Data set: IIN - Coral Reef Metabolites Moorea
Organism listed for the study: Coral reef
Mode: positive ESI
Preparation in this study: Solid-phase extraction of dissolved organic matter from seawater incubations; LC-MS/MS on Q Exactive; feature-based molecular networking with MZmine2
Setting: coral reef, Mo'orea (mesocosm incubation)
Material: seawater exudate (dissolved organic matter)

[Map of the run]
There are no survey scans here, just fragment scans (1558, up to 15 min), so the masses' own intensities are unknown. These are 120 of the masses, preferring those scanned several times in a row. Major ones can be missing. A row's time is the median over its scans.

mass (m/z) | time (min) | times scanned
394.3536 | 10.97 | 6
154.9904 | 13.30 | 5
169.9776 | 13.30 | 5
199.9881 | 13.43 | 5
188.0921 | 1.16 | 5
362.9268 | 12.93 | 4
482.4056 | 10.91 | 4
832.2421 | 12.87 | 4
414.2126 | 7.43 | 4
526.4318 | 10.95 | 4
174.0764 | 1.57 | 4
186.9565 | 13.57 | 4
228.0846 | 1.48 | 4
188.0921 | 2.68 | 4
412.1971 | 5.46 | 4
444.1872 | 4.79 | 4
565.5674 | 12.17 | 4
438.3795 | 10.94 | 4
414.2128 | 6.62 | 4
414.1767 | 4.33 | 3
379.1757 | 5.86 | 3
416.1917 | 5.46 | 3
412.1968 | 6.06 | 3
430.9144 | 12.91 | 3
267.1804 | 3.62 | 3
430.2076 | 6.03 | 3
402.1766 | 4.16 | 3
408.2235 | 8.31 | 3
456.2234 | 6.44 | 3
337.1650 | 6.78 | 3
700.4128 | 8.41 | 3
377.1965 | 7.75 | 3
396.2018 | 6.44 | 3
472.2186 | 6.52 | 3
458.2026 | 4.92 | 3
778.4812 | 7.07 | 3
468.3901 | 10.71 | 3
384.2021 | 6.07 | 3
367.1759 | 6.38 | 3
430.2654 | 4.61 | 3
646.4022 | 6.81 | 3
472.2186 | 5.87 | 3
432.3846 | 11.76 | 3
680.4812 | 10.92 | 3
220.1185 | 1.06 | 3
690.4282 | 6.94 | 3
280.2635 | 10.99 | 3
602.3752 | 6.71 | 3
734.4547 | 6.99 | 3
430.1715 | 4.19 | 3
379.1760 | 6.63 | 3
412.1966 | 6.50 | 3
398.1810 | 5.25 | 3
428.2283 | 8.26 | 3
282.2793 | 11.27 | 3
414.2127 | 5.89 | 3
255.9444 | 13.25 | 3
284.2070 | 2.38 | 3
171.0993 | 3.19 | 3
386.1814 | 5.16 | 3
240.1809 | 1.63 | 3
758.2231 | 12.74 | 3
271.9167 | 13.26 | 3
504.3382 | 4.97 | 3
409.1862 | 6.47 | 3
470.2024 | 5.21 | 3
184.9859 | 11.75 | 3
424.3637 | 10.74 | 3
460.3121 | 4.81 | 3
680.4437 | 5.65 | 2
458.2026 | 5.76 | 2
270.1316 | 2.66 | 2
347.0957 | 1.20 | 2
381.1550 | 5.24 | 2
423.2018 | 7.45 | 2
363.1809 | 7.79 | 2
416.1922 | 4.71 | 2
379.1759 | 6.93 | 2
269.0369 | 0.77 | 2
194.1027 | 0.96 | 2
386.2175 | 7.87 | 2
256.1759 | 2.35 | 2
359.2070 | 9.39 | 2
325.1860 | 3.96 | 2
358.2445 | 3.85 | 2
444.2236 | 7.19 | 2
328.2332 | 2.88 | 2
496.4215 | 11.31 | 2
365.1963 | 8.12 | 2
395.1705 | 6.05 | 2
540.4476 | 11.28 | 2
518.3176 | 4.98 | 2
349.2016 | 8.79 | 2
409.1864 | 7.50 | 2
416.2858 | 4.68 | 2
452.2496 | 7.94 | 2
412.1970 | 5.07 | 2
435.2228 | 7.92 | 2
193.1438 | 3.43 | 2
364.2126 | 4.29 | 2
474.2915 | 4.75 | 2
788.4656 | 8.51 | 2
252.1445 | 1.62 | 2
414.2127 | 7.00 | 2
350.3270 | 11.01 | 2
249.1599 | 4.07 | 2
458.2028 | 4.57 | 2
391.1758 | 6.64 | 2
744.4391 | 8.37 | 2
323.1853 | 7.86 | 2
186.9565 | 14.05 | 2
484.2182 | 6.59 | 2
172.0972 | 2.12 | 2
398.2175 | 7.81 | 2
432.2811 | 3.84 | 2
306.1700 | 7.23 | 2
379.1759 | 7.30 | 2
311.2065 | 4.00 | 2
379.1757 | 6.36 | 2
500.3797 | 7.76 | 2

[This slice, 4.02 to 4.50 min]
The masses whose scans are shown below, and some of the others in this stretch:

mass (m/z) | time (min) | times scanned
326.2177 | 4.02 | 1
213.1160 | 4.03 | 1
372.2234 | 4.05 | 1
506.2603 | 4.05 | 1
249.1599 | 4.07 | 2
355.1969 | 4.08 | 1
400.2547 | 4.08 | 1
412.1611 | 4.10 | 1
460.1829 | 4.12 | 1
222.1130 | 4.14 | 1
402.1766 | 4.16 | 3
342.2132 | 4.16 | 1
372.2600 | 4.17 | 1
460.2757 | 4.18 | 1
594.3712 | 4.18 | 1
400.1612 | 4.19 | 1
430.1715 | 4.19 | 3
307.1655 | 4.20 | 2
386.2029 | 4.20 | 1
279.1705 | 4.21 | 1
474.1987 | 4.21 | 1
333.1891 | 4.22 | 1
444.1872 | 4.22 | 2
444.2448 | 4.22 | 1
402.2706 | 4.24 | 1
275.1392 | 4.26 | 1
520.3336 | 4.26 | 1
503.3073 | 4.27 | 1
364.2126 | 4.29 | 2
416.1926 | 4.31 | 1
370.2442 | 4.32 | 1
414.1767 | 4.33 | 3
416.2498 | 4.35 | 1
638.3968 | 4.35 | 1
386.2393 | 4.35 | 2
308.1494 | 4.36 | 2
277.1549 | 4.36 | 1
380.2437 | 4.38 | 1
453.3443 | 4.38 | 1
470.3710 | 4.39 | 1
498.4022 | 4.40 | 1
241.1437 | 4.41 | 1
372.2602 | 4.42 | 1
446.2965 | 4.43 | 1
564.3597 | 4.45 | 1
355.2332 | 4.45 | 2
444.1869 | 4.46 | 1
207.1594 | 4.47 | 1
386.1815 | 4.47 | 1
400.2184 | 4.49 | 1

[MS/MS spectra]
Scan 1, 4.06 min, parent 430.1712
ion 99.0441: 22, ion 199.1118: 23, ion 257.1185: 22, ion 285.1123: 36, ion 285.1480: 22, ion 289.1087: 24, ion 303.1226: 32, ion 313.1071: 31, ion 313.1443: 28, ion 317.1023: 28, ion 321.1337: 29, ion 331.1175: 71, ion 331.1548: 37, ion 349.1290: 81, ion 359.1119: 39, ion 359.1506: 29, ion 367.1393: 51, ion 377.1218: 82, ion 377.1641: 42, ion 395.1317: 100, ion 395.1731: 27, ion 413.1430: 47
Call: C19H28NO10+; most likely C19H24O10 as [M+NH4]+. No structure assigned. Estimated probability 0.97.
Fragment ions: m/z 99.0441 C5H7O2+; m/z 199.1118 C14H15O+; m/z 257.1185 C16H17O3+; m/z 285.1123 C17H17O4+; m/z 285.1480 C18H21O3+; m/z 303.1226 C17H19O5+; m/z 313.1071 C18H17O5+; m/z 317.1023 C17H17O6+; m/z 321.1337 C17H21O6+; m/z 331.1175 C18H19O6+; m/z 349.1290 C18H21O7+; m/z 359.1119 C19H19O7+; m/z 367.1393 C18H23O8+ loss of CH5NO2

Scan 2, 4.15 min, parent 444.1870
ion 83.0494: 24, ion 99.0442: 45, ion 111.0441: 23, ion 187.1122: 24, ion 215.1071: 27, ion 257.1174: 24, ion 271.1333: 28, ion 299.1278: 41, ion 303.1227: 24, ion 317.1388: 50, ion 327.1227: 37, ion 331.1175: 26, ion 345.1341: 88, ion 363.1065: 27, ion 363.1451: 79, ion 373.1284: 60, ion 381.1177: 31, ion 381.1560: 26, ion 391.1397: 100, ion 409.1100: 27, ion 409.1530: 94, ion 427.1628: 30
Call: C20H30NO10+; most likely C20H26O10 as [M+NH4]+. No structure assigned. Estimated probability 0.95.
Fragment ions: m/z 83.0494 C5H7O+; m/z 99.0442 C5H7O2+; m/z 111.0441 C6H7O2+; m/z 187.1122 C13H15O+; m/z 215.1071 C14H15O2+; m/z 271.1333 C17H19O3+; m/z 299.1278 C18H19O4+; m/z 303.1227 C17H19O5+; m/z 317.1388 C18H21O5+; m/z 327.1227 C19H19O5+; m/z 331.1175 C18H19O6+; m/z 345.1341 C19H21O6+; m/z 363.1451 C19H23O7+; m/z 373.1284 C20H21O7+; m/z 381.1177 C18H21O9+; m/z 381.1560 C19H25O8+ loss of CH5NO2; m/z 391.1397 C20H23O8+ loss of 2 H2O + NH3

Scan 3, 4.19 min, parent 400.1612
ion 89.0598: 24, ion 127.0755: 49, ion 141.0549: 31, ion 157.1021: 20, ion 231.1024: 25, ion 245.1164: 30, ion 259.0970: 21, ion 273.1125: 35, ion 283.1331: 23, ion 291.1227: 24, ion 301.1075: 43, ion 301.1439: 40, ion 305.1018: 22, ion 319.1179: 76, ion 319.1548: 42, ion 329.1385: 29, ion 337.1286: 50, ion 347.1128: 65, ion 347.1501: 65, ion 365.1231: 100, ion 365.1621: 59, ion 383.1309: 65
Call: C18H26NO9+; most likely C18H22O9 as [M+NH4]+. No structure assigned. Estimated probability 0.96.
Fragment ions: m/z 89.0598 C4H9O2+; m/z 127.0755 C7H11O2+; m/z 141.0549 C7H9O3+; m/z 157.1021 C12H13+; m/z 231.1024 C14H15O3+; m/z 259.0970 C15H15O4+; m/z 273.1125 C16H17O4+; m/z 291.1227 C16H19O5+; m/z 301.1075 C17H17O5+; m/z 305.1018 C16H17O6+; m/z 319.1179 C17H19O6+; m/z 337.1286 C17H21O7+ loss of CH5NO2; m/z 347.1128 C18H19O7+ loss of 2 H2O + NH3; m/z 365.1231 C18H21O8+ loss of H2O + NH3

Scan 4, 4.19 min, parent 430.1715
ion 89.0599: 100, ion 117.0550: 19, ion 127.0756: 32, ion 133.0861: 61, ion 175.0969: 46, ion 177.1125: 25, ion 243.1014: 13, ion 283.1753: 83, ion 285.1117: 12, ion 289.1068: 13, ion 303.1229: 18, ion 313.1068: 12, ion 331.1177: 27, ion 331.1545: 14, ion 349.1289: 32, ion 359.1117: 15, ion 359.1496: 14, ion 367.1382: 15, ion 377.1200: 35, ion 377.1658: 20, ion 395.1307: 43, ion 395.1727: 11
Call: C19H28NO10+; most likely C19H24O10 as [M+NH4]+. No structure assigned. Estimated probability 0.98.
Fragment ions: m/z 89.0599 C4H9O2+; m/z 117.0550 C5H9O3+; m/z 127.0756 C7H11O2+; m/z 133.0861 C6H13O3+; m/z 175.0969 C8H15O4+; m/z 177.1125 C8H17O4+; m/z 285.1117 C17H17O4+; m/z 289.1068 C16H17O5+; m/z 303.1229 C17H19O5+; m/z 313.1068 C18H17O5+; m/z 331.1177 C18H19O6+; m/z 349.1289 C18H21O7+; m/z 367.1382 C18H23O8+ loss of CH5NO2

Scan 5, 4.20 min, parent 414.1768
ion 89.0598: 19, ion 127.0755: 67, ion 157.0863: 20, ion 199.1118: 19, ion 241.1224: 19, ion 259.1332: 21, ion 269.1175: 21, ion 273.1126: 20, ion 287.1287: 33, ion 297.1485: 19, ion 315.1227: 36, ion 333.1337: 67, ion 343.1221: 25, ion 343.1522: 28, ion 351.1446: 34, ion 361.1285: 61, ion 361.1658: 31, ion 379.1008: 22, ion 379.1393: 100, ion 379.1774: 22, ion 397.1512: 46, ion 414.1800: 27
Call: C19H28NO9+; most likely C19H24O9 as [M+NH4]+. No structure assigned. Estimated probability 0.95.
Fragment ions: m/z 89.0598 C4H9O2+; m/z 127.0755 C7H11O2+; m/z 157.0863 C8H13O3+; m/z 199.1118 C14H15O+; m/z 241.1224 C16H17O2+; m/z 259.1332 C16H19O3+; m/z 269.1175 C17H17O3+; m/z 273.1126 C16H17O4+; m/z 287.1287 C17H19O4+; m/z 315.1227 C18H19O5+; m/z 333.1337 C18H21O6+; m/z 351.1446 C18H23O7+ loss of CH5NO2; m/z 361.1285 C19H21O7+ loss of 2 H2O + NH3; m/z 379.1393 C19H23O8+ loss of H2O + NH3; m/z 414.1800 precursor

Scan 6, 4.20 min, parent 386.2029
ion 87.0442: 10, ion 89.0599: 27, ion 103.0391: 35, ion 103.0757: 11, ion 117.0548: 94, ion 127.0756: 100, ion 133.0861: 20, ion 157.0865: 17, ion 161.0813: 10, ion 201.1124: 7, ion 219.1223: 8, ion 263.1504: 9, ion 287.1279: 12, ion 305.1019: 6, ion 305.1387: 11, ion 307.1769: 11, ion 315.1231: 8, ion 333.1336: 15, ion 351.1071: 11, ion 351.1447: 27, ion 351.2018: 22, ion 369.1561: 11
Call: Best ion formula, uncertain: C15H32NO10+. Estimated probability 0.64.
Fragment ions: m/z 87.0442 C4H7O2+; m/z 89.0599 C4H9O2+; m/z 103.0391 C4H7O3+; m/z 103.0757 C5H11O2+; m/z 117.0548 C5H9O3+; m/z 127.0756 C7H11O2+; m/z 133.0861 C6H13O3+; m/z 157.0865 C8H13O3+; m/z 161.0813 C7H13O4+; m/z 201.1124 C10H17O4+; m/z 219.1223 C10H19O5+

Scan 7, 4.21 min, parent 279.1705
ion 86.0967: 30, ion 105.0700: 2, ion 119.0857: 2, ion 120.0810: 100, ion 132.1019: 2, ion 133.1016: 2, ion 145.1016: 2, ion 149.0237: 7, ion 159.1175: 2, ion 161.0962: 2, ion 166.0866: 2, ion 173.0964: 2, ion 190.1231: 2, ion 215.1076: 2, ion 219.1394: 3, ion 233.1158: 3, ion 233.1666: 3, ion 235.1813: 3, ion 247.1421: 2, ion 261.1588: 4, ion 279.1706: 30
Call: Tentatively H-Phe-Leu-OH, CC(C)CC(NC(=O)C(N)Cc1ccccc1)C(=O)O or a related isomer (C15H22N2O3, [M+H]+). Estimated probability 0.53. Likely class: Carboxylic acids and derivatives.
Fragment ions: m/z 86.0967 C5H12N+; m/z 120.0810 C8H10N+; m/z 149.0237 C8H5O3+; m/z 279.1706 precursor

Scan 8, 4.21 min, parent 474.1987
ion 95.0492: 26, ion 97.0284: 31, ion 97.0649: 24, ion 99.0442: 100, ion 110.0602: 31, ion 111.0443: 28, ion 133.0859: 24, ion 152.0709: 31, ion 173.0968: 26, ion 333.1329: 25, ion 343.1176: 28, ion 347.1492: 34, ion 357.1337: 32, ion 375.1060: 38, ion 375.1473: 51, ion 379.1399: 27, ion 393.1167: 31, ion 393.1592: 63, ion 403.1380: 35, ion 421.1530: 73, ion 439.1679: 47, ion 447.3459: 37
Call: Best ion formula, uncertain: C21H32NO11+. Estimated probability 0.84.
Fragment ions: m/z 95.0492 C6H7O+; m/z 97.0284 C5H5O2+; m/z 97.0649 C6H9O+; m/z 99.0442 C5H7O2+; m/z 111.0443 C6H7O2+; m/z 133.0859 C6H13O3+; m/z 152.0709 C8H10NO2+; m/z 173.0968 C12H13O+; m/z 333.1329 C18H21O6+; m/z 343.1176 C19H19O6+; m/z 347.1492 C19H23O6+; m/z 357.1337 C20H21O6+; m/z 379.1399 C19H23O8+; m/z 403.1380 C21H23O8+

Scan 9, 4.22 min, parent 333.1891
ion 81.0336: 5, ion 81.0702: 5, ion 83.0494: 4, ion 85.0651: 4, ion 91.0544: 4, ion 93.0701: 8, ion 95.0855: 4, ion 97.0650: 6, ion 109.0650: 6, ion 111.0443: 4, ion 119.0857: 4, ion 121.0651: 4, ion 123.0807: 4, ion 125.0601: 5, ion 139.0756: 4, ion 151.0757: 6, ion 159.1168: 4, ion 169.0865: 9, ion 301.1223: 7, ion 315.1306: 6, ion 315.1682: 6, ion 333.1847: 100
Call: Low-mass fragments fit 159.1168 C12H15+, 151.0757 C9H11O2+, 139.0756 C8H11O2+, 125.0601 C7H9O2+, 123.0807 C8H11O+, 121.0651 C8H9O+, 119.0857 C9H11+, 111.0443 C6H7O2+, 109.0650 C7H9O+, 97.0650 C6H9O+, 95.0855 C7H11+, 93.0701 C7H9+, 91.0544 C7H7+, 85.0651 C5H9O+, 83.0494 C5H7O+, 81.0702 C6H9+, 81.0336 C5H5O+. Commonly read as 91.0544 (benzyl or tropylium), though other structures fit. Formula: undetermined. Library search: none.

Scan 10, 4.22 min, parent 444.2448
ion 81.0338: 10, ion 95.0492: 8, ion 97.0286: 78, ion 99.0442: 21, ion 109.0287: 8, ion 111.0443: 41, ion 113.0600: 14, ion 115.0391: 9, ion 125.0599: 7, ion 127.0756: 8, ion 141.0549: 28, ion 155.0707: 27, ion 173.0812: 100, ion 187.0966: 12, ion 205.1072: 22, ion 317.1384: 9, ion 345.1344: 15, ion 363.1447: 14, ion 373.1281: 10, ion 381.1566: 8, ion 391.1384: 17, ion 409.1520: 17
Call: C18H38NO11+; most likely C18H34O11 as [M+NH4]+. No structure assigned. Estimated probability 0.90. Likely class: Organooxygen compounds.
Fragment ions: m/z 81.0338 C5H5O+; m/z 95.0492 C6H7O+; m/z 97.0286 C5H5O2+; m/z 99.0442 C5H7O2+; m/z 109.0287 C6H5O2+; m/z 111.0443 C6H7O2+; m/z 113.0600 C6H9O2+; m/z 115.0391 C5H7O3+; m/z 125.0599 C7H9O2+; m/z 127.0756 C7H11O2+; m/z 141.0549 C7H9O3+; m/z 155.0707 C8H11O3+; m/z 173.0812 C8H13O4+; m/z 187.0966 C9H15O4+; m/z 205.1072 C9H17O5+
Structure candidates for C18H34O11 [M+NH4]+, most likely first: COCC1OC(OC2C(COC)OC(O)C(OC)C2OC)C(OC)C(OC)C1O (0.27); COCC1OC(OC2C(CO)OC(O)C(OC)C2OC)C(OC)C(OC)C1OC (0.06); other (0.67)

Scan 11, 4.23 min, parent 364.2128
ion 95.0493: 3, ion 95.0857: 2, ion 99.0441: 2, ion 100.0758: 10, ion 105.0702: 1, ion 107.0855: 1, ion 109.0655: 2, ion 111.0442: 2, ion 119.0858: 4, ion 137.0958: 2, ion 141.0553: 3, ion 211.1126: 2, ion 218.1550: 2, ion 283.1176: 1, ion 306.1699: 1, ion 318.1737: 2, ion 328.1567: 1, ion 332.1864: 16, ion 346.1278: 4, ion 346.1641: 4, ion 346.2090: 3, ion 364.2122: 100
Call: Best ion formula, uncertain: C20H30NO5+. This scan alone may not settle the call. Estimated probability 0.78.
Fragment ions: m/z 95.0493 C6H7O+; m/z 95.0857 C7H11+; m/z 99.0441 C5H7O2+; m/z 105.0702 C8H9+; m/z 107.0855 C8H11+; m/z 109.0655 C7H9O+; m/z 111.0442 C6H7O2+; m/z 119.0858 C9H11+; m/z 137.0958 C9H13O+; m/z 141.0553 C7H9O3+; m/z 218.1550 C14H20NO+; m/z 306.1699 C17H24NO4+ loss of C3H6O; m/z 332.1864 C19H26NO4+ loss of CH4O; m/z 364.2122 precursor

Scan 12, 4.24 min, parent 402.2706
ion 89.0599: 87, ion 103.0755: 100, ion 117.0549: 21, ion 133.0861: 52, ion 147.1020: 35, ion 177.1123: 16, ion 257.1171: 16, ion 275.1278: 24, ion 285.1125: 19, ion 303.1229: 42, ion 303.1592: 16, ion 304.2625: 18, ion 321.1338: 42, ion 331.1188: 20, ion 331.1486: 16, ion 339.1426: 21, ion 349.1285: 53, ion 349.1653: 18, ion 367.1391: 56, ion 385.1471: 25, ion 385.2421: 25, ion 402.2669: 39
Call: Tentatively COCCOCCOCCOCCOCCOCCOCCOCCO or a related isomer (C17H36O9, [M+NH4]+).

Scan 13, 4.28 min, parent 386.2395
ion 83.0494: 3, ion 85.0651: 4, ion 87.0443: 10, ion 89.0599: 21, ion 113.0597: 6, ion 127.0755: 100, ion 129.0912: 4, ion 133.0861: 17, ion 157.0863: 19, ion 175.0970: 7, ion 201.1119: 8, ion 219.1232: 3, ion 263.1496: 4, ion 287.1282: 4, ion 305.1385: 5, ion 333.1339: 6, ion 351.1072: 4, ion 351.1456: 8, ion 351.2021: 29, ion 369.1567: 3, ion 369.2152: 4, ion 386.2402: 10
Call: C16H36NO9+; most likely C16H32O9 as [M+NH4]+. No structure assigned. Estimated probability 0.98. Likely class: Organooxygen compounds.
Fragment ions: m/z 87.0443 C4H7O2+; m/z 89.0599 C4H9O2+; m/z 113.0597 C6H9O2+; m/z 127.0755 C7H11O2+; m/z 133.0861 C6H13O3+; m/z 157.0863 C8H13O3+; m/z 175.0970 C8H15O4+; m/z 201.1119 C10H17O4+; m/z 351.2021 C16H31O8+ loss of H2O + NH3; m/z 386.2402 precursor

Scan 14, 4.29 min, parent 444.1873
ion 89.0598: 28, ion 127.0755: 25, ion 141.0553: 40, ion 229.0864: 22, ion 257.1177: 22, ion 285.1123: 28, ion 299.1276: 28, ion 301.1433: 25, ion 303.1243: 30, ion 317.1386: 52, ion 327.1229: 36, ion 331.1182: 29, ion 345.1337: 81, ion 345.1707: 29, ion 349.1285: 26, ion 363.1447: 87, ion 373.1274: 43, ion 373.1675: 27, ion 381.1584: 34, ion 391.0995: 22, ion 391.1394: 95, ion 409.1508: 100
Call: C20H30NO10+; most likely C20H26O10 as [M+NH4]+. No structure assigned. Estimated probability 0.95.
Fragment ions: m/z 89.0598 C4H9O2+; m/z 127.0755 C7H11O2+; m/z 141.0553 C7H9O3+; m/z 229.0864 C14H13O3+; m/z 285.1123 C17H17O4+; m/z 299.1276 C18H19O4+; m/z 301.1433 C18H21O4+; m/z 317.1386 C18H21O5+; m/z 327.1229 C19H19O5+; m/z 331.1182 C18H19O6+; m/z 345.1337 C19H21O6+; m/z 349.1285 C18H21O7+; m/z 363.1447 C19H23O7+; m/z 373.1274 C20H21O7+; m/z 391.1394 C20H23O8+ loss of 2 H2O + NH3; m/z 409.1508 C20H25O9+ loss of H2O + NH3

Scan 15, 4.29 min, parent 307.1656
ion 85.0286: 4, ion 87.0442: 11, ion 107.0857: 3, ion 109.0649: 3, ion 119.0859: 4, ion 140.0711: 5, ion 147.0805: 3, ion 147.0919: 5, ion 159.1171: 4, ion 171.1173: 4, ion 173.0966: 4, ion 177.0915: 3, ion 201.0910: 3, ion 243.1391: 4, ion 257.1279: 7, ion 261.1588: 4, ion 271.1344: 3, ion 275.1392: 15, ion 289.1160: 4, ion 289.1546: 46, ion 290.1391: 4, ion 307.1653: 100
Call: Best ion formula, uncertain: C16H23N2O4+. Estimated probability 0.84.
Fragment ions: m/z 85.0286 C4H5O2+; m/z 87.0442 C4H7O2+; m/z 107.0857 C8H11+; m/z 109.0649 C7H9O+; m/z 119.0859 C9H11+; m/z 140.0711 C7H10NO2+; m/z 147.0805 C10H11O+; m/z 147.0919 C9H11N2+; m/z 159.1171 C12H15+; m/z 171.1173 C13H15+; m/z 173.0966 C12H13O+; m/z 177.0915 C11H13O2+; m/z 201.0910 C13H13O2+; m/z 257.1279 C15H17N2O2+; m/z 275.1392 C15H19N2O3+ loss of CH4O; m/z 289.1546 C16H21N2O3+ loss of H2O; m/z 290.1391 C16H20NO4+ loss of NH3; m/z 307.1653 precursor

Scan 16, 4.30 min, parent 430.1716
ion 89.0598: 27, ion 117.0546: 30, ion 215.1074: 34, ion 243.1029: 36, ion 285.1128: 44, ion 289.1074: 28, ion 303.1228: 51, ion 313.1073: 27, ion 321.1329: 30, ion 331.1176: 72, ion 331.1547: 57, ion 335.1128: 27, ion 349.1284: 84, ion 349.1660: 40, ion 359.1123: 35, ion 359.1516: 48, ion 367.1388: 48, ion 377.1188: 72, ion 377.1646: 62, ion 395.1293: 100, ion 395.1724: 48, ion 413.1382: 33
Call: C19H28NO10+; most likely C19H24O10 as [M+NH4]+. No structure assigned. Estimated probability 0.96.
Fragment ions: m/z 89.0598 C4H9O2+; m/z 117.0546 C5H9O3+; m/z 215.1074 C14H15O2+; m/z 285.1128 C17H17O4+; m/z 289.1074 C16H17O5+; m/z 303.1228 C17H19O5+; m/z 313.1073 C18H17O5+; m/z 321.1329 C17H21O6+; m/z 331.1176 C18H19O6+; m/z 335.1128 C17H19O7+; m/z 349.1284 C18H21O7+; m/z 359.1123 C19H19O7+; m/z 367.1388 C18H23O8+ loss of CH5NO2

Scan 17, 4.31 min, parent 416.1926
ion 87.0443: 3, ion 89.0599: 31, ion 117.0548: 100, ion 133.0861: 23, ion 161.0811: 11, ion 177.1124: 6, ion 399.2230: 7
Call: Best ion formula, uncertain: C19H30NO9+. Estimated probability 0.56.
Fragment ions: m/z 89.0599 C4H9O2+; m/z 117.0548 C5H9O3+; m/z 133.0861 C6H13O3+; m/z 161.0811 C7H13O4+; m/z 177.1124 C8H17O4+
Structure candidates for C19H26O9 [M+NH4]+, most likely first: COC(=O)COCCOCCOCCOCCOC(=O)C(=O)c1ccccc1 (0.31); other (0.69)

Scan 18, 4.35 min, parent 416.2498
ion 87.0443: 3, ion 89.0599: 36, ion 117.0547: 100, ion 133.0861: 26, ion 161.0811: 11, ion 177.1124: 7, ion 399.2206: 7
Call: Tentatively COC(=O)COCCOCCOCCOCCOCCOCCOCCO or a related isomer (C17H34O10, [M+NH4]+). Estimated probability 0.52. Likely class: Carboxylic acids and derivatives.
Fragment ions: m/z 89.0599 C4H9O2+; m/z 117.0547 C5H9O3+; m/z 133.0861 C6H13O3+; m/z 161.0811 C7H13O4+; m/z 177.1124 C8H17O4+
Structure candidates for C17H34O10 [M+NH4]+, most likely first: COC(=O)COCCOCCOCCOCCOCCOCCOCCO (0.38); other (0.62)

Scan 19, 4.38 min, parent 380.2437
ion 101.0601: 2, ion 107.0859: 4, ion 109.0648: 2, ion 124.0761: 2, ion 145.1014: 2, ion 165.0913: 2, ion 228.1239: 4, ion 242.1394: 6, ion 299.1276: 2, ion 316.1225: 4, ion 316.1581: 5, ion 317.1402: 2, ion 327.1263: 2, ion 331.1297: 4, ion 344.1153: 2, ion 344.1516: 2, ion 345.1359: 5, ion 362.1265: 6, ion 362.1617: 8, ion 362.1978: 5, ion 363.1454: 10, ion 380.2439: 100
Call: Best ion formula, uncertain: C21H34NO5+.

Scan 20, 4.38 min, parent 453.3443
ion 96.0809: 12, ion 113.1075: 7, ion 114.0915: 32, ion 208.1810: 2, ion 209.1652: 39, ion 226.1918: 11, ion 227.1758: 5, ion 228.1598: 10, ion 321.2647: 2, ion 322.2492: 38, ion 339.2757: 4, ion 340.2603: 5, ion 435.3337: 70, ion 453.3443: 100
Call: The ion is C24H45N4O4+. Estimated probability 0.99. Likely class: Lactams.
Fragment ions: m/z 96.0809 C6H10N+; m/z 113.1075 C6H13N2+; m/z 114.0915 C6H12NO+; m/z 209.1652 C12H21N2O+; m/z 226.1918 C12H24N3O+; m/z 227.1758 C12H23N2O2+; m/z 228.1598 C12H22NO3+; m/z 322.2492 C18H32N3O2+; m/z 339.2757 C18H35N4O2+; m/z 340.2603 C18H34N3O3+; m/z 435.3337 C24H43N4O3+ loss of H2O; m/z 453.3443 precursor

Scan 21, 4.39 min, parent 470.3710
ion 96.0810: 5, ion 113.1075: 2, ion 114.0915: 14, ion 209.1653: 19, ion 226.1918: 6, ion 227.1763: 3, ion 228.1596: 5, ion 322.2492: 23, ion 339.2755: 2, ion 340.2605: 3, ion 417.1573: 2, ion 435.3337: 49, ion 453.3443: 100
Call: [M+NH4]+ of C24H44N4O4; best candidate, uncertain: O=C1CCCCCNC(=O)CCCCCNC(=O)CCCCCNC(=O)CCCCCN1. Estimated probability 0.63. Likely class: Lactams.
Fragment ions: m/z 96.0810 C6H10N+; m/z 114.0915 C6H12NO+; m/z 209.1653 C12H21N2O+; m/z 226.1918 C12H24N3O+; m/z 228.1596 C12H22NO3+; m/z 322.2492 C18H32N3O2+; m/z 435.3337 C24H43N4O3+ loss of H2O + NH3; m/z 453.3443 C24H45N4O4+ loss of NH3
Structure candidates for C24H44N4O4 [M+NH4]+, most likely first: O=C1CCCCCNC(=O)CCCCCNC(=O)CCCCCNC(=O)CCCCCN1 (0.63); other (0.37)

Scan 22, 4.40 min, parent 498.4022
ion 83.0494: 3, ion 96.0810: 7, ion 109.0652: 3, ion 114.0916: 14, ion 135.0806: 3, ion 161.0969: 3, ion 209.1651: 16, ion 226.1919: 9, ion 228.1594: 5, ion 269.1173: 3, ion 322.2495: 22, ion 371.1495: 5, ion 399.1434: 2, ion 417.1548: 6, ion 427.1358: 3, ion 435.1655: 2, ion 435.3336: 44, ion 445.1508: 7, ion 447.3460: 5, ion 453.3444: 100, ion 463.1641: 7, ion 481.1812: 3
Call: Mass differences fit C2H7N to 453.3444. Low-mass fragments fit 114.0916 C6H12NO+, 96.0810 C6H10N+. Formula: undetermined. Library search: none.

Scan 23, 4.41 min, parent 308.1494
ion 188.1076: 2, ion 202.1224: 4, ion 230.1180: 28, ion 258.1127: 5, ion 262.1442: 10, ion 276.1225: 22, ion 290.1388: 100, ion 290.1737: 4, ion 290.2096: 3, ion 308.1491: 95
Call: C16H22NO5+; most likely C16H21NO5 as [M+H]+. No structure assigned. Estimated probability 0.97.
Fragment ions: m/z 230.1180 C14H16NO2+ loss of C2H6O3; m/z 258.1127 C15H16NO3+; m/z 262.1442 C15H20NO3+ loss of CH2O2; m/z 276.1225 C15H18NO4+ loss of CH4O; m/z 290.1388 C16H20NO4+ loss of H2O; m/z 308.1491 precursor

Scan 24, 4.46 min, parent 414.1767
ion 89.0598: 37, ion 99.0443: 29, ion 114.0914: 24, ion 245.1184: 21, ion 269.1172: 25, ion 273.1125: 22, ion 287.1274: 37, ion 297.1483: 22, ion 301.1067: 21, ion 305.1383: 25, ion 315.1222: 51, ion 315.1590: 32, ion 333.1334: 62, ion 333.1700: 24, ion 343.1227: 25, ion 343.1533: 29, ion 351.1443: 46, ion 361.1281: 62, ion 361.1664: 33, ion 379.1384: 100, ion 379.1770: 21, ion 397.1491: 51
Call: The ion is C19H28NO9+. Estimated probability 1.00.
Fragment ions: m/z 89.0598 C4H9O2+; m/z 99.0443 C5H7O2+; m/z 245.1184 C15H17O3+; m/z 269.1172 C17H17O3+; m/z 273.1125 C16H17O4+; m/z 287.1274 C17H19O4+; m/z 301.1067 C17H17O5+; m/z 305.1383 C17H21O5+; m/z 315.1222 C18H19O5+; m/z 333.1334 C18H21O6+; m/z 351.1443 C18H23O7+ loss of CH5NO2; m/z 361.1281 C19H21O7+ loss of 2 H2O + NH3; m/z 379.1384 C19H23O8+ loss of H2O + NH3; m/z 397.1491 C19H25O9+ loss of NH3

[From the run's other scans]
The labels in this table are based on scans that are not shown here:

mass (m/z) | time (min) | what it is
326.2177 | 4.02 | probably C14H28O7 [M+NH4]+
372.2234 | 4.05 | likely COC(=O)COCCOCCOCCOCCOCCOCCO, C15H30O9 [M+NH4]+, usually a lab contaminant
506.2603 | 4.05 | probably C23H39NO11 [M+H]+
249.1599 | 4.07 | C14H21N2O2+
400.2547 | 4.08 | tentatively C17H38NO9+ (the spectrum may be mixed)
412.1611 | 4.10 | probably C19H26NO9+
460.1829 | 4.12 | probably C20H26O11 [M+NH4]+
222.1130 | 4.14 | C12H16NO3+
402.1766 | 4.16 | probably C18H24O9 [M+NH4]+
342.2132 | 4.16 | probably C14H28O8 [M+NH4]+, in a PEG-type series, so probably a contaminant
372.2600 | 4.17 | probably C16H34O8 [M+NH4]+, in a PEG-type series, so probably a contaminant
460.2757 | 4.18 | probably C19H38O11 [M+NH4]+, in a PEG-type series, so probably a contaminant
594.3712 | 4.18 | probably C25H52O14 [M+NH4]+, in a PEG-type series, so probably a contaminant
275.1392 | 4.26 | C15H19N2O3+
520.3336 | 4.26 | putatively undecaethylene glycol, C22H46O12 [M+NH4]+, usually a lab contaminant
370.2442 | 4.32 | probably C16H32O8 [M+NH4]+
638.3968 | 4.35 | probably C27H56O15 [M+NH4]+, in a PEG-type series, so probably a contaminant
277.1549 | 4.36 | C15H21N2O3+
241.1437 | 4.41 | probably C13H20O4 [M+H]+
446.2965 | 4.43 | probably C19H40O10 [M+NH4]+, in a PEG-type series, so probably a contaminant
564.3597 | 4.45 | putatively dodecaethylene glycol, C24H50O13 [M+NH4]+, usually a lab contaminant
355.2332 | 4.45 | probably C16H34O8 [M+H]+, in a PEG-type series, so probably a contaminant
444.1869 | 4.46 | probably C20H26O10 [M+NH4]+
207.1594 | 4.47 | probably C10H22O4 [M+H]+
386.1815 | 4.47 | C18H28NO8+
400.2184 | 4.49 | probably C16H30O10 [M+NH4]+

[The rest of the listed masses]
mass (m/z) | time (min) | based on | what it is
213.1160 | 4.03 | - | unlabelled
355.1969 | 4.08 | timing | probably [M+H]+ of the molecule that gives 372.2234 (likely COC(=O)COCCOCCOCCOCCOCCOCCO), usually a lab contaminant
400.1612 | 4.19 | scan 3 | probably C18H22O9 [M+NH4]+
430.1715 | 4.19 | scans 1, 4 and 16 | probably C19H24O10 [M+NH4]+
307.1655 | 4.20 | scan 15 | tentatively C16H23N2O4+
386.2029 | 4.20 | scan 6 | tentatively C15H32NO10+
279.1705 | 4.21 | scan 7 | tentatively H-Phe-Leu-OH or an isomer, C15H22N2O3 [M+H]+
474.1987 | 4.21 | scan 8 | tentatively C21H32NO11+
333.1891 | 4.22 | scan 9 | unlabelled
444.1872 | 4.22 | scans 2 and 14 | probably C20H26O10 [M+NH4]+
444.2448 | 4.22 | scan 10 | probably C18H34O11 [M+NH4]+
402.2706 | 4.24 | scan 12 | tentatively COCCOCCOCCOCCOCCOCCOCCOCCO or an isomer, C17H36O9 [M+NH4]+, usually a lab contaminant
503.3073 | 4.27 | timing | probably [M+H]+ of the molecule that gives 520.3336 (putatively undecaethylene glycol), usually a lab contaminant
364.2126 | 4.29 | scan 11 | tentatively C20H30NO5+
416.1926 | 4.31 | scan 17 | tentatively C19H30NO9+
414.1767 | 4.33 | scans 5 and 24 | probably C19H24O9 [M+NH4]+
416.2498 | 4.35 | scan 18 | tentatively COC(=O)COCCOCCOCCOCCOCCOCCOCCO or an isomer, C17H34O10 [M+NH4]+, usually a lab contaminant
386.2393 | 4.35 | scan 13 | probably C16H32O9 [M+NH4]+, in a PEG-type series, so probably a contaminant
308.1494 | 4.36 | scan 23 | probably C16H21NO5 [M+H]+
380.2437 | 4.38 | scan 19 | tentatively C21H34NO5+
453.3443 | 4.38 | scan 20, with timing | probably [M+H]+ of the molecule that gives 470.3710 (tentatively O=C1CCCCCNC(=O)CCCCCNC(=O)CCCCCNC(=O)CCCCCN1), usually a lab contaminant
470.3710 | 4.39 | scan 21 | tentatively O=C1CCCCCNC(=O)CCCCCNC(=O)CCCCCNC(=O)CCCCCN1, C24H44N4O4 [M+NH4]+, usually a lab contaminant
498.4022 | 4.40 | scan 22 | unlabelled
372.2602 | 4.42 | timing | probably [M+NH4]+ of the molecule that gives 355.2332 (C16H34O8), in a PEG-type series, so probably a contaminant

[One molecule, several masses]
- At 4.05 min, 2 masses probably come from one molecule, likely COC(=O)COCCOCCOCCOCCOCCOCCO (C15H30O9), usually a lab contaminant: 372.2234 [M+NH4]+ and 355.1969 [M+H]+.
- At 4.26 min, 2 masses probably come from one molecule, putatively undecaethylene glycol (C22H46O12), usually a lab contaminant: 520.3336 [M+NH4]+ and 503.3073 [M+H]+.
- At 4.39 min, 2 masses probably come from one molecule, tentatively O=C1CCCCCNC(=O)CCCCCNC(=O)CCCCCNC(=O)CCCCCN1 (C24H44N4O4), usually a lab contaminant: 470.3710 [M+NH4]+ and 453.3443 [M+H]+.
- At 4.45 min, 2 masses probably come from one molecule, C16H34O8, in a PEG-type series, so probably a contaminant: 355.2332 [M+H]+ and 372.2602 [M+NH4]+.